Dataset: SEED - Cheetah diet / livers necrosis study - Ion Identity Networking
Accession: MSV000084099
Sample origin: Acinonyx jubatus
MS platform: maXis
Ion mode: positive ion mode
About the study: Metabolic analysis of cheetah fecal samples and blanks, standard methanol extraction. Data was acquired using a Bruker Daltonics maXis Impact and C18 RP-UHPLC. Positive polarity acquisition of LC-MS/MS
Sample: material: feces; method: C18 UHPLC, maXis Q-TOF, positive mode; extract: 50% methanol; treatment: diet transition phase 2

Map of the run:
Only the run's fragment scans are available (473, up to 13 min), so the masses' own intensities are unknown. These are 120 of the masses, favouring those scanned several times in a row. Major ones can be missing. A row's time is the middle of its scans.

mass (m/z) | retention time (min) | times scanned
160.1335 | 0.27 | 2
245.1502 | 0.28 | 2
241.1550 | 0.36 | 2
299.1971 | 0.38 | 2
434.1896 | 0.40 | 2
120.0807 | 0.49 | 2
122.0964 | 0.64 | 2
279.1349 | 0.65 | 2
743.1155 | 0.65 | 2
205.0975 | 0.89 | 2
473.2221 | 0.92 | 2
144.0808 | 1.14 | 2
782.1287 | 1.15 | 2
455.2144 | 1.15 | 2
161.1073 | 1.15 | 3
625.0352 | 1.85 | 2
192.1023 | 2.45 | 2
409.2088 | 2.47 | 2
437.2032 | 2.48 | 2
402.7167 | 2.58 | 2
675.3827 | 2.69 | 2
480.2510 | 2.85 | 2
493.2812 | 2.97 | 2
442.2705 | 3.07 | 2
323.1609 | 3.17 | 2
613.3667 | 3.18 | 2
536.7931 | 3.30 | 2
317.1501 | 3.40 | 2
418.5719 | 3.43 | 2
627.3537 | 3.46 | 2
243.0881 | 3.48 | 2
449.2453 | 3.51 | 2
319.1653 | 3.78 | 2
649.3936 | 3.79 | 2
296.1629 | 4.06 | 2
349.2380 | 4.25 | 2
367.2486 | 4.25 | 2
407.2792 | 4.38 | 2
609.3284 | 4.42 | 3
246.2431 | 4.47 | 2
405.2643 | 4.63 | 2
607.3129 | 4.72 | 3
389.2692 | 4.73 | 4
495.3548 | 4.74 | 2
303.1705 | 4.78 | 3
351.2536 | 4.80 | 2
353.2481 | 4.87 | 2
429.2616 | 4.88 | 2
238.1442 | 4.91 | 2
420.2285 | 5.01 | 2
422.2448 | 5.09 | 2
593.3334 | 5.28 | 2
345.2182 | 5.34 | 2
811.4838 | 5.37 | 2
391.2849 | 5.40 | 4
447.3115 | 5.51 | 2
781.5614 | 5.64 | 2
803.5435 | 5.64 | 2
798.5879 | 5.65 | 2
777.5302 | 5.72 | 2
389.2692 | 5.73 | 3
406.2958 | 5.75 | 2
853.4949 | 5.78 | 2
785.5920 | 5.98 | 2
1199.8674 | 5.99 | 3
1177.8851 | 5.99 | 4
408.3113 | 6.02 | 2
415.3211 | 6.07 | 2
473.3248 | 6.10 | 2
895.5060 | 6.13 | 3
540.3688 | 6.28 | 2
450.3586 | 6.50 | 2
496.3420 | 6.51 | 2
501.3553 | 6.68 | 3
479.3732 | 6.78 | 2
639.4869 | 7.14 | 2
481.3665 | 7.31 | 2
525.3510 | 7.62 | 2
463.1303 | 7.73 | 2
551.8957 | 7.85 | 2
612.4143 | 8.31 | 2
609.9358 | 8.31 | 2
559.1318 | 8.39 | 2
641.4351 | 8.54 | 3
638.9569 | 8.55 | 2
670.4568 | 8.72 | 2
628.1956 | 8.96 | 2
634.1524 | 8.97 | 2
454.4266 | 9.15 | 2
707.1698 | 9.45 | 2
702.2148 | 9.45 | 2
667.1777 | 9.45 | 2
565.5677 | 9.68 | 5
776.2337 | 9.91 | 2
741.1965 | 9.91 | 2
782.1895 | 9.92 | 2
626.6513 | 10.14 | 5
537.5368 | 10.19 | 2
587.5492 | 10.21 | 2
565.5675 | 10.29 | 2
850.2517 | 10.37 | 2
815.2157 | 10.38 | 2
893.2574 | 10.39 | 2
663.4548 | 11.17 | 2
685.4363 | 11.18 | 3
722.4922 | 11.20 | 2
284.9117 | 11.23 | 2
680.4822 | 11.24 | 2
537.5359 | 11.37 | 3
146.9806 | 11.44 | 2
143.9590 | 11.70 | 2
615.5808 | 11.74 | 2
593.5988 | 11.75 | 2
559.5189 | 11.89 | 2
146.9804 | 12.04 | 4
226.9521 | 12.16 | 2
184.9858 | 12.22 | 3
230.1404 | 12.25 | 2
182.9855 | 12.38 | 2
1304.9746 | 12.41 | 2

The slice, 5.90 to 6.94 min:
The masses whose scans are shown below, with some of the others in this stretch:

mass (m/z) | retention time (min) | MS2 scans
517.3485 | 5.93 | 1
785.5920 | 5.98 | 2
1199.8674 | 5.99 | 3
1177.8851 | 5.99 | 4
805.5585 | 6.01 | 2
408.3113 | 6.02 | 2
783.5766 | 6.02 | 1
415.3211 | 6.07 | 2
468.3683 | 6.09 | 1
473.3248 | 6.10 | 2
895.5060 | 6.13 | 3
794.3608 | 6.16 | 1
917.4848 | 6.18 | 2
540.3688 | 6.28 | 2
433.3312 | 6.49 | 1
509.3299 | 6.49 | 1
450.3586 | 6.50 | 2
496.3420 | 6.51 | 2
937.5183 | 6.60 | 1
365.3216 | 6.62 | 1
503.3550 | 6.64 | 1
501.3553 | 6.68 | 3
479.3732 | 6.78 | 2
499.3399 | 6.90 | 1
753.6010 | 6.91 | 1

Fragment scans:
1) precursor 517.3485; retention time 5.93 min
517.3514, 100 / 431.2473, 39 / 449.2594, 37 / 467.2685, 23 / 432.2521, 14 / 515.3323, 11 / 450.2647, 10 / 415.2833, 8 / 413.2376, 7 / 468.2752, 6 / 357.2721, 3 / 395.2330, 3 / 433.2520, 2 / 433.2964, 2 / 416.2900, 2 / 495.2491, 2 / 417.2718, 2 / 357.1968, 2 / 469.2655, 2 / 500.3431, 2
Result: Best ion formula, uncertain: C29H50NaO6+.

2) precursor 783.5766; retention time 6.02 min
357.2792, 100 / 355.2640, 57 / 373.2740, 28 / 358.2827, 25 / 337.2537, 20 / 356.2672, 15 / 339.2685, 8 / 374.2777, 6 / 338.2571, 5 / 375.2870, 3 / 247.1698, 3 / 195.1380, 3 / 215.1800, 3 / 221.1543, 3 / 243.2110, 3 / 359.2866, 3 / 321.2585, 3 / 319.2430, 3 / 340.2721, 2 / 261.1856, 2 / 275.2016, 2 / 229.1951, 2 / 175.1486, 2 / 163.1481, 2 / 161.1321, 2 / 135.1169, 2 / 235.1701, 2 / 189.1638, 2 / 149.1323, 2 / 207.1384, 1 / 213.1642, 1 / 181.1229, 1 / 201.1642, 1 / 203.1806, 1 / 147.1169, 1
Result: [M+H]+ of C48H78O8; a weak lead is CC(CCC(=O)O)C1CCC2C3C(O)CC4CC(OC(=O)CCC(C)C5CCC6C7C(O)CC8CC(O)CCC8(C)C7CC(O)C56C)CCC4(C)C3CCC12C or something close to it. Estimated probability 0.52.
Annotated peaks:
337.2537: C24H33O+
339.2685: C24H35O+
355.2640: C24H35O2+
357.2792: C24H37O2+
373.2740: C24H37O3+
Candidates for C48H78O8 [M+H]+, with the chance of each:
CC(CCC(=O)O)C1CCC2C3C(O)CC4CC(OC(=O)CCC(C)C5CCC6C7C(O)CC8CC(O)CCC8(C)C7CC(O)C56C)CCC4(C)C3CCC12C (38%)
CC(CCC(=O)OC1CCC2(C)C(C1)CC(O)C1C2CC(O)C2(C)C(C(C)CCC(=O)O)CCC12)C1CCC2C3CCC4CC(O)CCC4(C)C3CC(O)C12C (10%)
CC(CCC(=O)OC1CCC2(C)C(C1)CC(O)C1C2CC(O)C2(C)C(C(C)CCC(=O)O)CCC12)C1CCC2C3C(O)CC4CC(O)CCC4(C)C3CCC12C (7%)
not listed (45%)

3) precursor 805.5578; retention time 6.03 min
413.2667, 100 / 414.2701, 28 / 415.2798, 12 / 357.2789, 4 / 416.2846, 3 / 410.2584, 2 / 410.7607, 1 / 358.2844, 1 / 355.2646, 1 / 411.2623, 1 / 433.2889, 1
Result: Elutes with scan 2, and together they fit one molecule, C48H78O8, as [M+H]+ there and [M+Na]+ here. [M+Na]+ of C48H78O8; a weak lead is CC(CCC(=O)O)C1CCC2C3C(O)CC4CC(OC(=O)CCC(C)C5CCC6C7C(O)CC8CC(O)CCC8(C)C7CC(O)C56C)CCC4(C)C3CCC12C or something close to it. Another ion of the same compound would help confirm this. Estimated probability 0.50.
Annotated peaks:
413.2667: C24H38NaO4+

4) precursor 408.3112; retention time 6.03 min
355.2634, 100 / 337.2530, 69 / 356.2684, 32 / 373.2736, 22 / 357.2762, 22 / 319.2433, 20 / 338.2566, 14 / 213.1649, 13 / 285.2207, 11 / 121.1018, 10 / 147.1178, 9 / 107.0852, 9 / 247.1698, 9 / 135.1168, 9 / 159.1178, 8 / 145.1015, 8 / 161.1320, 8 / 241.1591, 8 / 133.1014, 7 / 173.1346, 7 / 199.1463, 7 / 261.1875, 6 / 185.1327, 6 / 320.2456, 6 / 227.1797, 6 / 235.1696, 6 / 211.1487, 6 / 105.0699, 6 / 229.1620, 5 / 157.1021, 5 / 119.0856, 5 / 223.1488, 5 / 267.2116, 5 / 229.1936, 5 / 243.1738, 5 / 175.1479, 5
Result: [M+NH4]+ of C24H38O4; a weak lead is 7alpha-hydroxy-3-oxo-5beta-cholan-24-oate, CC(CCC(=O)O)C1CCC2C3C(O)CC4CC(=O)CCC4(C)C3CCC12C or something close to it. Estimated probability 0.68.
Annotated peaks:
105.0699: C8H9+
107.0852: C8H11+
119.0856: C9H11+
121.1018: C9H13+
133.1014: C10H13+
135.1168: C10H15+
145.1015: C11H13+
147.1178: C11H15+
157.1021: C12H13+
159.1178: C12H15+
161.1320: C12H17+
175.1479: C13H19+
185.1327: C14H17+
211.1487: C16H19+
213.1649: C16H21+
223.1488: C17H19+
235.1696: C15H23O2+ loss of C9H19NO2
247.1698: C16H23O2+ loss of C8H19NO2
319.2433: C24H31+
337.2530: C24H33O+
355.2634: C24H35O2+ loss of 2 H2O + NH3
373.2736: C24H37O3+ loss of H2O + NH3
Candidates for C24H38O4 [M+NH4]+, with the chance of each:
7alpha-hydroxy-3-oxo-5beta-cholan-24-oate, CC(CCC(=O)O)C1CCC2C3C(O)CC4CC(=O)CCC4(C)C3CCC12C (41%)
12alpha-hydroxy-3-oxo-5beta-cholan-24-oate, CC(CCC(=O)O)C1CCC2C3CCC4CC(=O)CCC4(C)C3CC(O)C12C (24%)
3beta-Hydroxy-11-oxo-5beta-cholan-24-oic Acid, CC(CCC(=O)O)C1CCC2C3CCC4CC(O)CCC4(C)C3C(=O)CC12C (6%)
CC(CCC(=O)O)C1CCC2C3CC(=O)C4CC(O)CCC4(C)C3CCC12C (5%)
not listed (24%)

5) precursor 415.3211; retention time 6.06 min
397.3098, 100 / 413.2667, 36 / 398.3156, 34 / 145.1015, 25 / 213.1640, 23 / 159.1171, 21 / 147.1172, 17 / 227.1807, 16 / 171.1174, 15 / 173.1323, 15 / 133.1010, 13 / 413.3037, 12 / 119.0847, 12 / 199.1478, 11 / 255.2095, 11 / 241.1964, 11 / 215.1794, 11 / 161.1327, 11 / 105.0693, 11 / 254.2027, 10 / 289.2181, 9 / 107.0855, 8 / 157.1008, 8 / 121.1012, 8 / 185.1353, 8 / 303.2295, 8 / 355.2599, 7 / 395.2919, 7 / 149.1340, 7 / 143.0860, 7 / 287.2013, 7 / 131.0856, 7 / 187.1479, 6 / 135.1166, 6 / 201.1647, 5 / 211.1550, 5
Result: Putatively trihydroxycholestanoic acid (C27H46O5, [M+H-2H2O]+): CC(CCCC(C)C1CCC2C3C(O)CC4CC(O)CCC4(C)C3CC(O)C12C)C(=O)O. (Lipids and lipid-like molecules / Steroids and steroid derivatives).
Annotated peaks:
105.0693: C8H9+
107.0855: C8H11+
119.0847: C9H11+
121.1012: C9H13+
131.0856: C10H11+
133.1010: C10H13+
135.1166: C10H15+
143.0860: C11H11+
145.1015: C11H13+
147.1172: C11H15+
157.1008: C12H13+
159.1171: C12H15+
161.1327: C12H17+
171.1174: C13H15+
173.1323: C13H17+
187.1479: C14H19+
199.1478: C15H19+
201.1647: C15H21+
213.1640: C16H21+
215.1794: C16H23+
254.2027: C19H26+•
287.2013: C19H27O2+ loss of C8H16O
397.3098: C27H41O2+ loss of H2O

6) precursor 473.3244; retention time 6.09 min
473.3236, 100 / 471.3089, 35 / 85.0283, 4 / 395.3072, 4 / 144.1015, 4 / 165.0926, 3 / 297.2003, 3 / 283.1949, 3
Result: Best ion formula, uncertain: C27H46NaO5+. This scan alone may not settle the call.

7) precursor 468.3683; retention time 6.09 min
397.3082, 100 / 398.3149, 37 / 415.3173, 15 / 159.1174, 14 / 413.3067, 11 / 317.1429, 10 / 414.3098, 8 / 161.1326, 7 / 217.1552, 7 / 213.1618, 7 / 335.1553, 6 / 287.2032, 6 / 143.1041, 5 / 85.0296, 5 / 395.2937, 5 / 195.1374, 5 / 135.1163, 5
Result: Appears at about the same time as scan 5, and the two masses fit one molecule, C27H46O5, as [M+H-2H2O]+ there and [M+NH4]+ here. The ion is then C27H50NO5+.

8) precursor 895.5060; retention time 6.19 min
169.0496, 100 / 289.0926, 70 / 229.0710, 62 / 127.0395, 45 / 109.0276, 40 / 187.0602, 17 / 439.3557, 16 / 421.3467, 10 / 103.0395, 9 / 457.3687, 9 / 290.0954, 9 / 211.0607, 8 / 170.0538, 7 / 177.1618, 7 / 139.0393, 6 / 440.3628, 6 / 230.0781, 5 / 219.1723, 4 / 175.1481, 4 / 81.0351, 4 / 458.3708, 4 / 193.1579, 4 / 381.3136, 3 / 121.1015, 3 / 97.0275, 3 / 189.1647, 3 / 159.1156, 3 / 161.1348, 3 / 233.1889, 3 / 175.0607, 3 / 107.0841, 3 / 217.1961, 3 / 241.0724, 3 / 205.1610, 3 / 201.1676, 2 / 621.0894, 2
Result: Ion formula C47H75O16+; adduct and structure open. Estimated probability 0.94. Likely class: Prenol lipids.
Annotated peaks:
103.0395: C4H7O3+
109.0276: C6H5O2+
127.0395: C6H7O3+
139.0393: C7H7O3+
169.0496: C8H9O4+
175.1481: C13H19+
187.0602: C8H11O5+
211.0607: C10H11O5+
229.0710: C10H13O6+
289.0926: C12H17O8+
421.3467: C30H45O+
457.3687: C30H49O3+

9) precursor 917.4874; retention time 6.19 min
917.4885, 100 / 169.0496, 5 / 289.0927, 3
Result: Best ion formula, uncertain: C47H74NaO16+. This scan alone may not settle the call. Estimated probability 0.82.
Annotated peaks:
169.0496: C8H9O4+
289.0927: C12H17O8+
917.4885: C47H74NaO16+ (precursor)

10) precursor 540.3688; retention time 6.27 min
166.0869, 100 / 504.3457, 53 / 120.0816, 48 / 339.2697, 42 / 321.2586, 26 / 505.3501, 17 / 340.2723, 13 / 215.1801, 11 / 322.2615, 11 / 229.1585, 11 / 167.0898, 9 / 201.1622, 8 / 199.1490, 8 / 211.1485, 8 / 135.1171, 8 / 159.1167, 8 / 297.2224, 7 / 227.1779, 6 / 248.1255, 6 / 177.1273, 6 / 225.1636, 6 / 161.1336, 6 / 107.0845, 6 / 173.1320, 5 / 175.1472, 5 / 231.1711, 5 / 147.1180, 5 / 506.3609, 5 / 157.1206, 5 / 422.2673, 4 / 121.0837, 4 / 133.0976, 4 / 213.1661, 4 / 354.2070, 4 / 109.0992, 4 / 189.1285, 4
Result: Likely Phe-DCA, CC(CCC(=O)NC(Cc1ccccc1)C(=O)O)C1CCC2C3CCC4CC(O)CCC4(C)C3CC(O)C12C (C33H49NO5, [M+H]+). Estimated probability 0.72. Likely class: Steroids and steroid derivatives.
Annotated peaks:
120.0816: C8H10N+ phenylalanine immonium
135.1171: C10H15+
159.1167: C12H15+
161.1336: C12H17+
166.0869: C9H12NO2+ from *NC(Cc1ccccc1)C(=O)O
173.1320: C13H17+
177.1273: C12H17O+
199.1490: C15H19+
211.1485: C16H19+
215.1801: C16H23+
225.1636: C17H21+
229.1585: C16H21O+
297.2224: C21H29O+
321.2586: C24H33+
339.2697: C24H35O+
354.2070: C22H28NO3+ loss of C11H22O2
Candidates for C33H49NO5 [M+H]+, with the chance of each:
Phe-DCA, CC(CCC(=O)NC(Cc1ccccc1)C(=O)O)C1CCC2C3CCC4CC(O)CCC4(C)C3CC(O)C12C (72%)
Phenylalanine conjugated chenodeoxycholic acid, CC(CCC(=O)NC(Cc1ccccc1)C(=O)O)C1CCC2C3C(O)CC4CC(O)CCC4(C)C3CCC12C (4%)
not listed (24%)

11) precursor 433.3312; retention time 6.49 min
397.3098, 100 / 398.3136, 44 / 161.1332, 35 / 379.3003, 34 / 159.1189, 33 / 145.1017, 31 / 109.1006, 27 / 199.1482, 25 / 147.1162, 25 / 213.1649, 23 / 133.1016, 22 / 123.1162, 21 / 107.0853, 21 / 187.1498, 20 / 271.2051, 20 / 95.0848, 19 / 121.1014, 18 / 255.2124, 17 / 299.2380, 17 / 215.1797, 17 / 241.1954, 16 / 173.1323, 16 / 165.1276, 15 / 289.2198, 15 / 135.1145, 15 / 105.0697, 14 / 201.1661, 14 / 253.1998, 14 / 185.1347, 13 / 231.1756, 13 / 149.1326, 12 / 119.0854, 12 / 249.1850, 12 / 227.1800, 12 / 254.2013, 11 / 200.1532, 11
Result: Likely trihydroxycholestanoic acid, CC(CCCC(C)C1CCC2C3C(O)CC4CC(O)CCC4(C)C3CC(O)C12C)C(=O)O or a close isomer (C27H46O5, [M+H-H2O]+). Estimated probability 0.82. Likely class: Steroids and steroid derivatives.
Annotated peaks:
95.0848: C7H11+
105.0697: C8H9+
107.0853: C8H11+
109.1006: C8H13+
119.0854: C9H11+
121.1014: C9H13+
123.1162: C9H15+
133.1016: C10H13+
145.1017: C11H13+
147.1162: C11H15+
149.1326: C11H17+
161.1332: C12H17+
165.1276: C11H17O+
173.1323: C13H17+
199.1482: C15H19+
213.1649: C16H21+
215.1797: C16H23+
227.1800: C17H23+
241.1954: C18H25+ loss of C9H20O4
249.1850: C16H25O2+ loss of C11H20O2
271.2051: C19H27O+ loss of C8H18O3
299.2380: C21H31O+ loss of C6H14O3
379.3003: C27H39O+ loss of 3 H2O
397.3098: C27H41O2+ loss of 2 H2O
Candidates, with the chance of each:
trihydroxycholestanoic acid, CC(CCCC(C)C1CCC2C3C(O)CC4CC(O)CCC4(C)C3CC(O)C12C)C(=O)O as [M+H-H2O]+ (13%)
3beta,7alpha-Dihydroxy-5-cholestenoate, CC(CCCC(C)C1CCC2C3C(O)C=C4CC(O)CCC4(C)C3CCC12C)C(=O)O as [M+H]+ (4%)
3beta,4beta-dihydroxycholest-5-en-26-oate, CC(CCCC(C)C1CCC2C3CC=C4C(O)C(O)CCC4(C)C3CCC12C)C(=O)O as [M+H]+ (4%)
not listed (79%)

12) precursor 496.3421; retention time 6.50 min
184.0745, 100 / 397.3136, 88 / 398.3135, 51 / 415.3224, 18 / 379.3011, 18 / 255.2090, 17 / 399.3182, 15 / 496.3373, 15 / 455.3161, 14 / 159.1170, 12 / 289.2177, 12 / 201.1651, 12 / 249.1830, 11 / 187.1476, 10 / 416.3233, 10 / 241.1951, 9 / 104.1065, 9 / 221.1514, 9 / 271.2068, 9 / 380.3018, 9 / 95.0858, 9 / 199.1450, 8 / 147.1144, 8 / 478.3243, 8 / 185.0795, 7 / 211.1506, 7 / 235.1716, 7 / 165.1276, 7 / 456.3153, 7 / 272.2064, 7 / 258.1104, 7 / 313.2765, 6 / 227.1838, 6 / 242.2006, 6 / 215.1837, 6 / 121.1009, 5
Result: LPC 16:0, C24H50NO7P, [M+H]+; lysophosphatidylcholine by its class-specific fragments.
Annotated peaks:
95.0858: C7H11+
104.1065: C5H14NO+
121.1009: C9H13+
159.1170: C12H15+
165.1276: C11H17O+
187.1476: C14H19+
241.1951: C18H25+
258.1104: C8H21NO6P+
271.2068: C19H27O+
496.3373: C24H51NO7P+ (precursor)

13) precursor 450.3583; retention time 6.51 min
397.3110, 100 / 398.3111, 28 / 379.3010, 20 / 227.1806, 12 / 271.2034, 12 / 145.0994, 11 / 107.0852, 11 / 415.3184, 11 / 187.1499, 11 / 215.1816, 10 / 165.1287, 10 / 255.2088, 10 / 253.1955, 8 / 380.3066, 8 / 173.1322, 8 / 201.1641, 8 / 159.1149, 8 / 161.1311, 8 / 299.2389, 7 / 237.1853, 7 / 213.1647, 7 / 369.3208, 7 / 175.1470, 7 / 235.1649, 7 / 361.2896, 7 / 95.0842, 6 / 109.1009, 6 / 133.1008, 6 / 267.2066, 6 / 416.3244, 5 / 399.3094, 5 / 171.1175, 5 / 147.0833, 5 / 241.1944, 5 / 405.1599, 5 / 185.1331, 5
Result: Likely formula C27H44O4 ([M+NH4]+, ion C27H48NO4+). Estimated probability 0.92. Likely class: Steroids and steroid derivatives. This scan alone may not settle the call.
Annotated peaks:
107.0852: C8H11+
109.1009: C8H13+
133.1008: C10H13+
171.1175: C13H15+
173.1322: C13H17+
185.1331: C14H17+
201.1641: C15H21+
213.1647: C16H21+
227.1806: C17H23+
237.1853: C15H25O2+
241.1944: C18H25+
361.2896: C27H37+
379.3010: C27H39O+
397.3110: C27H41O2+ loss of 2 H2O + NH3

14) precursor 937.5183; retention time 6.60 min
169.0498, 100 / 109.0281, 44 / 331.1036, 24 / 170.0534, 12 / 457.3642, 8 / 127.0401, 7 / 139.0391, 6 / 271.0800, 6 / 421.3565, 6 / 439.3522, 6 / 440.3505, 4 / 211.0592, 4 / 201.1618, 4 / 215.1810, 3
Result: Ion formula C49H77O17+; adduct and structure open. Estimated probability 0.94. Likely class: Prenol lipids.
Annotated peaks:
109.0281: C6H5O2+
139.0391: C7H7O3+
169.0498: C8H9O4+
331.1036: C14H19O9+

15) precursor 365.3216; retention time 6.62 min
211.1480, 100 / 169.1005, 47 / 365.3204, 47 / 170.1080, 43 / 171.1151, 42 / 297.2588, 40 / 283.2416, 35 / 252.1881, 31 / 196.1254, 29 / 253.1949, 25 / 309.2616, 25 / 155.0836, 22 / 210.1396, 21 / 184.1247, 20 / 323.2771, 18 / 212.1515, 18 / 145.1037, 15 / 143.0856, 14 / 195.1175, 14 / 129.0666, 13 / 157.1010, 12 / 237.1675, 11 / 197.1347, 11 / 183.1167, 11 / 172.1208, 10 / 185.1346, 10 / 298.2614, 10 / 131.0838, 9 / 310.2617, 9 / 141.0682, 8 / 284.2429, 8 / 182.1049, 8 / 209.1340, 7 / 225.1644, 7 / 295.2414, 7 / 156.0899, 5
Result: Best ion formula, uncertain: C27H41+. Estimated probability 0.75.
Annotated peaks:
143.0856: C11H11+
157.1010: C12H13+
169.1005: C13H13+ loss of C14H28
183.1167: C14H15+ loss of C13H26
184.1247: C14H16+•
195.1175: C15H15+ loss of C12H26
196.1254: C15H16+•
210.1396: C16H18+•
211.1480: C16H19+ loss of C11H22
225.1644: C17H21+ loss of C10H20
252.1881: C19H24+•
253.1949: C19H25+ loss of C8H16
283.2416: C21H31+ loss of C6H10
295.2414: C22H31+ loss of C5H10
297.2588: C22H33+ loss of C5H8
365.3204: C27H41+ (precursor)
Candidates, with the chance of each:
Cc1cc2c(c3c1C(C(C)CCCC(C)C)CC3)CCC1CC(O)CCC21C as [M+H-H2O]+ (9%)
Cc1c2c(cc3c1CCC1(C)C3CCC1C(C)CCCC(C)C)C=CCC2 as [M+H]+ (5%)
not listed (86%)

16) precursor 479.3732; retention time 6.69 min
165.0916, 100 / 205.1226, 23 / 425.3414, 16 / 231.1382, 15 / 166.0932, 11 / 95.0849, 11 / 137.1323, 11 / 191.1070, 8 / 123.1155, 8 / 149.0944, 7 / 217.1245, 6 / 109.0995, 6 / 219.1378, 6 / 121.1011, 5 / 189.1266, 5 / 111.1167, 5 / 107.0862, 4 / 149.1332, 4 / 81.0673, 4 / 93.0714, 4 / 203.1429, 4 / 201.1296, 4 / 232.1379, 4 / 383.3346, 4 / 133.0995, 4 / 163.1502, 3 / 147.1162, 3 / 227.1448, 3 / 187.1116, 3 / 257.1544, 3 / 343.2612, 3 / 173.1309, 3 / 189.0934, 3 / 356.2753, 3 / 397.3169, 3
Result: Likely formula C29H50O5 ([M+H]+, ion C29H51O5+). Estimated probability 0.94. Likely class: Prenol lipids.
Annotated peaks:
95.0849: C7H11+
107.0862: C8H11+
111.1167: C8H15+
121.1011: C9H13+
137.1323: C10H17+
149.1332: C11H17+
165.0916: C10H13O2+
189.1266: C13H17O+
191.1070: C12H15O2+
205.1226: C13H17O2+
219.1378: C14H19O2+
231.1382: C15H19O2+
425.3414: C29H45O2+ loss of 3 H2O
Candidates for C29H50O5 [M+H]+, with the chance of each:
Cc1c(C)c2c(c(C)c1O)CCC(C)(CCCC(C)CCCC(C)(O)CCC(O)C(C)(C)O)O2 (29%)
Cc1c(C)c2c(c(C)c1O)CCC(C)(CCCC(CO)CCCC(CO)CCCC(C)CO)O2 (9%)
CCC(O)C(O)CCC(C)(O)CCCC(C)CCCC1(C)CCc2c(C)c(O)c(C)c(C)c2O1 (8%)
not listed (54%)

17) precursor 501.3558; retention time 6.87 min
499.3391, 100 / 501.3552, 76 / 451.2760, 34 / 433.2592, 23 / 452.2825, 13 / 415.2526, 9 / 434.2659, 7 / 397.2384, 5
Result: Ion formula C29H50NaO5+; adduct and structure open. Another ion of the same compound would help confirm this.

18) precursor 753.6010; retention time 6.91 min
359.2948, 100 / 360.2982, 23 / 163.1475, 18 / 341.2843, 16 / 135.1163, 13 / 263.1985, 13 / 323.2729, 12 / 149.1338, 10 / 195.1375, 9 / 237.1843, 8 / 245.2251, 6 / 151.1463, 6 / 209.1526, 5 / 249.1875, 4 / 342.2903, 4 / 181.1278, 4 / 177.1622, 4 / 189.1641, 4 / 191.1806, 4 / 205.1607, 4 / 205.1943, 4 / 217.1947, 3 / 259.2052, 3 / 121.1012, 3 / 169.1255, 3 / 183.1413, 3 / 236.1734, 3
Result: Ion formula C48H81O6+; adduct and structure open. Estimated probability 1.00. Likely class: Steroids and steroid derivatives.
Annotated peaks:
135.1163: C10H15+
163.1475: C12H19+
195.1375: C12H19O2+
237.1843: C15H25O2+
323.2729: C24H35+
341.2843: C24H37O+
359.2948: C24H39O2+

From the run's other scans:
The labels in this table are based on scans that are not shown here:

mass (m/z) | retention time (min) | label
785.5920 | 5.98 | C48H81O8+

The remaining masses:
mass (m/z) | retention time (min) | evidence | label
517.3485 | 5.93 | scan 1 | tentatively C29H50NaO6+
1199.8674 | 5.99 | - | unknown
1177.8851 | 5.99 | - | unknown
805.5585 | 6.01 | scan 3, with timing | probably [M+Na]+ of the molecule that gives 783.5766 (C48H78O8)
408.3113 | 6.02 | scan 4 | tentatively 7alpha-hydroxy-3-oxo-5beta-cholan-24-oate or an isomer, C24H38O4 [M+NH4]+
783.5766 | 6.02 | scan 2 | tentatively CC(CCC(=O)O)C1CCC2C3C(O)CC4CC(OC(=O)CCC(C)C5CCC6C7C(O)CC8CC(O)CCC8(C)C7CC(O)C56C)CCC4(C)C3CCC12C or an isomer, C48H78O8 [M+H]+
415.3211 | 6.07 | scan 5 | putatively trihydroxycholestanoic acid, C27H46O5 [M+H-2H2O]+
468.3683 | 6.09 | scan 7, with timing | probably [M+NH4]+ of the molecule that gives 415.3211 (putatively trihydroxycholestanoic acid)
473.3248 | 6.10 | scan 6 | tentatively C27H46NaO5+
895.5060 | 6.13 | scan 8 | C47H75O16+
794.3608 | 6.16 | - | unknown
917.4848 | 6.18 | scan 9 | tentatively C47H74NaO16+
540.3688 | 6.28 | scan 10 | likely Phe-DCA, C33H49NO5 [M+H]+
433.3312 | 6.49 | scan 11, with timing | likely trihydroxycholestanoic acid or an isomer, C27H46O5 [M+H-H2O]+, though it may just be [M+H]+ of the molecule that gives 450.3586 (C27H44O4)
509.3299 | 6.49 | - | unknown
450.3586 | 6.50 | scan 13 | probably C27H44O4 [M+NH4]+
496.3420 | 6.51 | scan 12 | LPC 16:0, C24H50NO7P [M+H]+
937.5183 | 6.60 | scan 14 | C49H77O17+
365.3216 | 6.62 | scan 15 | tentatively C27H41+
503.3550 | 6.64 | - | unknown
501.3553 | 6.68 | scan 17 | probably C29H50NaO5+
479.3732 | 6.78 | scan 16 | probably C29H50O5 [M+H]+
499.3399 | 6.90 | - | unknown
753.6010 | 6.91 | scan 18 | C48H81O6+

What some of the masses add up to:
- At 6.02 min, 2 masses probably come from one molecule, tentatively CC(CCC(=O)O)C1CCC2C3C(O)CC4CC(OC(=O)CCC(C)C5CCC6C7C(O)CC8CC(O)CCC8(C)C7CC(O)C56C)CCC4(C)C3CCC12C or an isomer (C48H78O8): 783.5766 [M+H]+ and 805.5585 [M+Na]+.
- At 6.07 min, 2 masses probably come from one molecule, putatively trihydroxycholestanoic acid (C27H46O5): 415.3211 [M+H-2H2O]+ and 468.3683 [M+NH4]+.